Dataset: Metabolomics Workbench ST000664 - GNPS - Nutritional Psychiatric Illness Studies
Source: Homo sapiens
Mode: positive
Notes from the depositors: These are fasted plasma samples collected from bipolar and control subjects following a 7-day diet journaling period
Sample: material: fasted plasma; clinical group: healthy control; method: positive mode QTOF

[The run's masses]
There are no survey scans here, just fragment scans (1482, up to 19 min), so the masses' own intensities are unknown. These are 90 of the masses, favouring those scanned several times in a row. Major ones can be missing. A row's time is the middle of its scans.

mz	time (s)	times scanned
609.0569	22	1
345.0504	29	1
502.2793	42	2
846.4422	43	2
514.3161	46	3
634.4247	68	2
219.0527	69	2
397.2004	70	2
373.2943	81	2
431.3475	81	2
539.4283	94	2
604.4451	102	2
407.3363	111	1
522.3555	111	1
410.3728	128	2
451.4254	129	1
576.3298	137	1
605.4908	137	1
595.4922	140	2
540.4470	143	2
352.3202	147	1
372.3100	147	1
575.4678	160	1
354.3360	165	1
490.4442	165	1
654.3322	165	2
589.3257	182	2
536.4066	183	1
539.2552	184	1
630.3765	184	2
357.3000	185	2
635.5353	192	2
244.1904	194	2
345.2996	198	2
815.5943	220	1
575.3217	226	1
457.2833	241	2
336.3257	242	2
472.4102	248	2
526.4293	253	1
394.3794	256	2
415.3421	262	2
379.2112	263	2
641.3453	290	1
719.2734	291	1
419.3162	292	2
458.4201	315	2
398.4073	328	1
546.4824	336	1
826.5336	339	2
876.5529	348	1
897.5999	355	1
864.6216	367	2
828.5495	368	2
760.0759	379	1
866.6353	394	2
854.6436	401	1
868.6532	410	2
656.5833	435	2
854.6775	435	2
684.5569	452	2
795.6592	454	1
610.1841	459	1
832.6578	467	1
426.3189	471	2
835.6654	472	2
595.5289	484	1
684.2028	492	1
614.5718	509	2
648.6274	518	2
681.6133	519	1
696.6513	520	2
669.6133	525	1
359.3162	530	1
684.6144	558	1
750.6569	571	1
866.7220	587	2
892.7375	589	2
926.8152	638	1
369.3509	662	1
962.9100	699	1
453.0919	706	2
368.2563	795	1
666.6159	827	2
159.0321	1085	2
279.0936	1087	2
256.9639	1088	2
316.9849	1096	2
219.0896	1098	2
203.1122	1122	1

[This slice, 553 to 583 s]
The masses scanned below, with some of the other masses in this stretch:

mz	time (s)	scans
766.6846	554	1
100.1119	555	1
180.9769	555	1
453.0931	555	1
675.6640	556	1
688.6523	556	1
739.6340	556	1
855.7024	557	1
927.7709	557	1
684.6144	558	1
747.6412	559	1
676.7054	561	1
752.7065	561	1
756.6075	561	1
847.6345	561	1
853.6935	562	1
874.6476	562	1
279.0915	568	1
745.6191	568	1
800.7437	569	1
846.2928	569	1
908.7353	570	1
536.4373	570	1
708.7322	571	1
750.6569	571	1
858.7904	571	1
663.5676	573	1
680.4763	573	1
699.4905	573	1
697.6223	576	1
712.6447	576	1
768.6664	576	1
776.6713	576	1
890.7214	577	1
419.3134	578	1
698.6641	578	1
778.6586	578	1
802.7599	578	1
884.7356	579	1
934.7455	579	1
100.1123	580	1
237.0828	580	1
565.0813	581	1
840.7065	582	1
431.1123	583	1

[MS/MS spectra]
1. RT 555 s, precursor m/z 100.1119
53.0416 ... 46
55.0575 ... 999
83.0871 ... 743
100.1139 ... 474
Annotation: Ion formula C6H14N+; adduct and structure open.

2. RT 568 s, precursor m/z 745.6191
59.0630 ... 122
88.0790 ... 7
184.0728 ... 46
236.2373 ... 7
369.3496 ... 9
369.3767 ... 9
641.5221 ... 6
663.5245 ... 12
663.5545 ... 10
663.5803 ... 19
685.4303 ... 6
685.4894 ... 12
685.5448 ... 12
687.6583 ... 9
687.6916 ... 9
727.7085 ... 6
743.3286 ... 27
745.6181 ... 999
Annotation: Tentative composition C42H86N2O6P+.

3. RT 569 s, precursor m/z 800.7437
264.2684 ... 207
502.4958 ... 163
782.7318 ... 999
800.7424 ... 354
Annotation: Ion C52H98NO4+, likely [M+H]+ of C52H97NO4; structure open.

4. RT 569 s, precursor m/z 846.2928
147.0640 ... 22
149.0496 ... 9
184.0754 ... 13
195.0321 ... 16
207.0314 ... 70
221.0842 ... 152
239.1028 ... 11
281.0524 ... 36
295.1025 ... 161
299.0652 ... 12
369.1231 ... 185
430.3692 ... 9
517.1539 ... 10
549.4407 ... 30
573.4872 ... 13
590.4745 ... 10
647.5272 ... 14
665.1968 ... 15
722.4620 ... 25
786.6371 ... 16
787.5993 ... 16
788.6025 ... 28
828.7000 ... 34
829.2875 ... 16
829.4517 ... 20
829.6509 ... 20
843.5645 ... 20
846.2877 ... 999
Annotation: Reads as siloxane background ion. Confidence 0.95.

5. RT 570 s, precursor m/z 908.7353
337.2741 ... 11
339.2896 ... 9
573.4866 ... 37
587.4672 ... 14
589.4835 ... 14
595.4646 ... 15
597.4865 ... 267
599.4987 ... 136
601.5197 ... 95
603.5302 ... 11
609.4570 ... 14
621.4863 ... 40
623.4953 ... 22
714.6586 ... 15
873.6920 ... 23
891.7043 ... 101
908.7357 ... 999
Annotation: Ion C57H98NO7+, likely [M+NH4]+ of C57H94O7; structure open. Confidence 0.97. Likely class: Glycerolipids.
Peak formulas, by exact mass:
  m/z 908.7357 C57H98NO7+ precursor
  m/z 891.7043 C57H95O7+ loss of NH3
  m/z 873.6920 C57H93O6+ loss of H2O + NH3
  m/z 621.4863 C41H65O4+
  m/z 601.5197 C39H69O4+
  m/z 597.4865 C39H65O4+
  m/z 589.4835 C37H65O5+
  m/z 587.4672 C37H63O5+
  m/z 573.4866 C37H65O4+
  m/z 337.2741 C21H37O3+

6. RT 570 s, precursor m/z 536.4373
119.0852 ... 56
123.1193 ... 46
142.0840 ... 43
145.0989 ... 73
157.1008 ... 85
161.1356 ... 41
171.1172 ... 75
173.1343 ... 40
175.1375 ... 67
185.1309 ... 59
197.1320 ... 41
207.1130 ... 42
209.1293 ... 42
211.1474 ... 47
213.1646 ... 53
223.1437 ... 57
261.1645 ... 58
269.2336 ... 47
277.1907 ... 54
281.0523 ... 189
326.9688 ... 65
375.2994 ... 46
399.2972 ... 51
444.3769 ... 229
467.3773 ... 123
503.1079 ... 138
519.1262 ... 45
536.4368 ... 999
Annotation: Low-mass fragments fit 171.1172 C13H15+, 157.1008 C12H13+, 119.0852 C9H11+.

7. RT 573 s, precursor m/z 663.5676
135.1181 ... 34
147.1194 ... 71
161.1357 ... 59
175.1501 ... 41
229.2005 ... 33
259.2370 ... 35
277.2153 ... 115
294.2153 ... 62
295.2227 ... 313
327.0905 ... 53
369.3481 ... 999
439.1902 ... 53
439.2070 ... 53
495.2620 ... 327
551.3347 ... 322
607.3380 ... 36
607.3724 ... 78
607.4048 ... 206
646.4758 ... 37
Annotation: Ion formula C45H75O3+; adduct and structure open. A better scan would help confirm this.

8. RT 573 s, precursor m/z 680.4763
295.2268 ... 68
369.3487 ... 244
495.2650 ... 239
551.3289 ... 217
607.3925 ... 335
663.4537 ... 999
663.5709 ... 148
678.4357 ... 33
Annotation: [M+NH4]+ of C42H63O4P; probably Tris(2,4-di-tert-butylphenyl)phosphate, CC(C)(C)c1ccc(OP(=O)(Oc2ccc(C(C)(C)C)cc2C(C)(C)C)Oc2ccc(C(C)(C)C)cc2C(C)(C)C)c(C(C)(C)C)c1 or a near isomer. Confidence 0.76.
Peak formulas, by exact mass:
  m/z 663.4537 C42H64O4P+ loss of NH3
  m/z 607.3925 C38H56O4P+ loss of C4H11N
  m/z 551.3289 C34H48O4P+ loss of C8H19N
  m/z 495.2650 C30H40O4P+ loss of C12H27N
Possible structures for C42H63O4P [M+NH4]+ (probability):
  Tris(2,4-di-tert-butylphenyl)phosphate, CC(C)(C)c1ccc(OP(=O)(Oc2ccc(C(C)(C)C)cc2C(C)(C)C)Oc2ccc(C(C)(C)C)cc2C(C)(C)C)c(C(C)(C)C)c1, p=0.35
  tris(3,5-ditert-butylphenyl) phosphate, CC(C)(C)c1cc(OP(=O)(Oc2cc(C(C)(C)C)cc(C(C)(C)C)c2)Oc2cc(C(C)(C)C)cc(C(C)(C)C)c2)cc(C(C)(C)C)c1, p=0.04
  not listed, p=0.61

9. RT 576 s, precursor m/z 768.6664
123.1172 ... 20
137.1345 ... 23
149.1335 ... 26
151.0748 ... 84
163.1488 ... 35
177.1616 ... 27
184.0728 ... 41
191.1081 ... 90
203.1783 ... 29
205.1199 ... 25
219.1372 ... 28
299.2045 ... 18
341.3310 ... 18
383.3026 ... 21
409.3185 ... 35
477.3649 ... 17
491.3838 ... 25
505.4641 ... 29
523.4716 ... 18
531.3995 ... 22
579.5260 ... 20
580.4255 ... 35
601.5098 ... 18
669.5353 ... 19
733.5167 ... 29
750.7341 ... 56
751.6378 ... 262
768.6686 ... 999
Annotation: Tentative composition C53H86NO2+. Confidence 0.54.
Peak formulas, by exact mass:
  m/z 768.6686 C53H86NO2+ precursor
  m/z 751.6378 C53H83O2+ loss of NH3
  m/z 505.4641 C36H59N+•
  m/z 219.1372 C14H19O2+
  m/z 203.1783 C15H23+
  m/z 191.1081 C12H15O2+
  m/z 163.1488 C12H19+
  m/z 151.0748 C9H11O2+
  m/z 149.1335 C11H17+
  m/z 123.1172 C9H15+

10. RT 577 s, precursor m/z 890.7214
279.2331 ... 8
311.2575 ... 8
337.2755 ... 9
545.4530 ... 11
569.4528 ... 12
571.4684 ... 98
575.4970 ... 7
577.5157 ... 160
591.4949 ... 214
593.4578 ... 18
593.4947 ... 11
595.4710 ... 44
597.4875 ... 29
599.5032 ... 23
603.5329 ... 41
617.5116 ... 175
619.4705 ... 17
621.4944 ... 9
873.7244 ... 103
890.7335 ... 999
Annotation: Ion formula C57H96NO6+; adduct and structure open. Confidence 0.99.
Peak formulas, by exact mass:
  m/z 890.7335 C57H96NO6+ precursor
  m/z 873.7244 C57H95NO5+•
  m/z 619.4705 C41H63O4+
  m/z 617.5116 C39H69O5+
  m/z 603.5329 C39H71O4+
  m/z 599.5032 C39H67O4+
  m/z 597.4875 C39H65O4+
  m/z 595.4710 C39H63O4+
  m/z 593.4947 C40H65O3+
  m/z 593.4578 C39H61O4+
  m/z 591.4949 C37H67O5+
  m/z 577.5157 C37H69O4+
  m/z 337.2755 C21H37O3+

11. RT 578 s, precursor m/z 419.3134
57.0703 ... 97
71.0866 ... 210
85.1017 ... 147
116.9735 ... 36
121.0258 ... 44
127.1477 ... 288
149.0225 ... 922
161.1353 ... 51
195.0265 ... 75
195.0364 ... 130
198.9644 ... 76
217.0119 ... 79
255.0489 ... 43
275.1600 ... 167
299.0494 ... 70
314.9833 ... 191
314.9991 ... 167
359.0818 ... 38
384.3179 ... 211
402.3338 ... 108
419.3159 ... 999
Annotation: Ion C26H43O4+, likely [M+H]+ of C26H42O4; structure open. Confidence 0.88.
Peak formulas, by exact mass:
  m/z 419.3159 C26H43O4+ precursor
  m/z 149.0225 C8H5O3+
  m/z 127.1477 C9H19+
  m/z 85.1017 C6H13+
  m/z 71.0866 C5H11+
  m/z 57.0703 C4H9+
Possible structures for C26H42O4 [M+H]+ (probability):
  Bis(3,5,5-trimethylhexyl) phthalate, CC(CCOC(=O)c1ccccc1C(=O)OCCC(C)CC(C)(C)C)CC(C)(C)C, p=0.08
  Diisononyl phthalate, CC(C)CCCCCCOC(=O)c1ccccc1C(=O)OCCCCCCC(C)C, p=0.06
  not listed, p=0.86

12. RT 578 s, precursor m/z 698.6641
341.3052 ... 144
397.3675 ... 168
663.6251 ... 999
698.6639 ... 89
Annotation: Tentative composition C43H88NO5+.
Peak formulas, by exact mass:
  m/z 698.6639 C43H88NO5+ precursor
  m/z 663.6251 C43H83O4+ loss of H2O + NH3
  m/z 397.3675 C25H49O3+
  m/z 341.3052 C21H41O3+

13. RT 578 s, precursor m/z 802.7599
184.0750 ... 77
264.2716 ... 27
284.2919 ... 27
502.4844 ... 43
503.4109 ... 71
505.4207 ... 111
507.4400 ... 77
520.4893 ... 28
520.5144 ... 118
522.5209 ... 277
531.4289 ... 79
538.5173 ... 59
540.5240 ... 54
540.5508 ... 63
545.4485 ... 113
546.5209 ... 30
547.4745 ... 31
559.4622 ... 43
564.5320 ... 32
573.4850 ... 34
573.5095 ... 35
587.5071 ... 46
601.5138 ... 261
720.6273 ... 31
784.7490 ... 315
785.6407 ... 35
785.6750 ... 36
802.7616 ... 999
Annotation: Tentative composition C52H100NO4+. A better scan would help confirm this.

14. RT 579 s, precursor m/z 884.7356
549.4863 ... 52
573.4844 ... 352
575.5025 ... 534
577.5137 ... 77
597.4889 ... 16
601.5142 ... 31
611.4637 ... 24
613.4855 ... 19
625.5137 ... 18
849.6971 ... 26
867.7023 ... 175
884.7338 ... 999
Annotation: Tentative composition C55H98NO7+.
Peak formulas, by exact mass:
  m/z 884.7338 C55H98NO7+ precursor
  m/z 867.7023 C55H95O7+ loss of NH3
  m/z 849.6971 C55H93O6+ loss of H2O + NH3
  m/z 611.4637 C39H63O5+
  m/z 575.5025 C37H67O4+
  m/z 573.4844 C37H65O4+
  m/z 549.4863 C35H65O4+

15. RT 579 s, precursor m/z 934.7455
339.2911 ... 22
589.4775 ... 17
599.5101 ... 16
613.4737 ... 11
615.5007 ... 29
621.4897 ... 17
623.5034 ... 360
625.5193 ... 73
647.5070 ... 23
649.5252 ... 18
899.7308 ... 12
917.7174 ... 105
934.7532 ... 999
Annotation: Ion C59H100NO7+, likely [M+NH4]+ of C59H96O7; structure open. Confidence 0.88. Likely class: Glycerolipids.
Peak formulas, by exact mass:
  m/z 934.7532 C59H100NO7+ precursor
  m/z 647.5070 C43H67O4+
  m/z 625.5193 C41H69O4+
  m/z 623.5034 C41H67O4+
  m/z 621.4897 C41H65O4+
  m/z 615.5007 C39H67O5+
  m/z 339.2911 C21H39O3+

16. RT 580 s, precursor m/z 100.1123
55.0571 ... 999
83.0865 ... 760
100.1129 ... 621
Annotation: Ion formula C6H14N+; adduct and structure open.

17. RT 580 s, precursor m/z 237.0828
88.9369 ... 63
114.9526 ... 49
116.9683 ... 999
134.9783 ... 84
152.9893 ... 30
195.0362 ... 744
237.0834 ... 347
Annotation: Reads as inorganic or metal-containing ion. Confidence 0.93.

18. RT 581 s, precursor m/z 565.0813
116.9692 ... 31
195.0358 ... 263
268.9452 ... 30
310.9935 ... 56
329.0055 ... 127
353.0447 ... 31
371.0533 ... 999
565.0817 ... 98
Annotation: Formula candidates: C16H27N2O16P2+ 0.13.

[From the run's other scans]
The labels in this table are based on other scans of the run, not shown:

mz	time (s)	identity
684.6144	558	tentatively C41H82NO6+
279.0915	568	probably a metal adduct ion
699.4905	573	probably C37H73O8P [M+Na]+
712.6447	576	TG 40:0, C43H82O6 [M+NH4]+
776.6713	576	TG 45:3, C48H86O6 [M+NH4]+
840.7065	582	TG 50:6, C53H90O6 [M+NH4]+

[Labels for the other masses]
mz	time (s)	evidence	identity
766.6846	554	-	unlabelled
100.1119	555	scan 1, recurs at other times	probably C6H14N+ (perhaps background, or a peak's tail)
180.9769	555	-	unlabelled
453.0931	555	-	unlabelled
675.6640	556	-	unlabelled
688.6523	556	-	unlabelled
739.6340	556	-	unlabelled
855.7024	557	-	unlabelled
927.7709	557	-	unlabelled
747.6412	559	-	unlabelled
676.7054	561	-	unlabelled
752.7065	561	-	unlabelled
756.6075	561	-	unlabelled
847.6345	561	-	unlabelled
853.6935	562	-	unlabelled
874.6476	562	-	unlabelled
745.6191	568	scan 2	tentatively C42H86N2O6P+
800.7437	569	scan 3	probably C52H97NO4 [M+H]+
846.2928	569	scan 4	probably a siloxane background ion
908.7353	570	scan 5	probably C57H94O7 [M+NH4]+
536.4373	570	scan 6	unlabelled
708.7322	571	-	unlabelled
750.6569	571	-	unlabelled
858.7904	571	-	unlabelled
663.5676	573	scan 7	probably C45H75O3+
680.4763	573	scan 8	likely Tris(2,4-di-tert-butylphenyl)phosphate or an isomer, C42H63O4P [M+NH4]+, usually a lab contaminant
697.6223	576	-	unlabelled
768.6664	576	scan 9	tentatively C53H86NO2+
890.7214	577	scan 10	C57H96NO6+
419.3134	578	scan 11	probably C26H42O4 [M+H]+
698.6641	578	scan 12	tentatively C43H88NO5+
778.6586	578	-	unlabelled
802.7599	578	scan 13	tentatively C52H100NO4+
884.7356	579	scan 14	tentatively C55H98NO7+
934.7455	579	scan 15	probably C59H96O7 [M+NH4]+
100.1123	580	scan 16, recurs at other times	probably C6H14N+ (perhaps background, or a peak's tail)
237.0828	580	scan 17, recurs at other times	probably an inorganic or metal-containing ion (perhaps background, or a peak's tail)
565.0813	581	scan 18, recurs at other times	unlabelled (perhaps background, or a peak's tail)
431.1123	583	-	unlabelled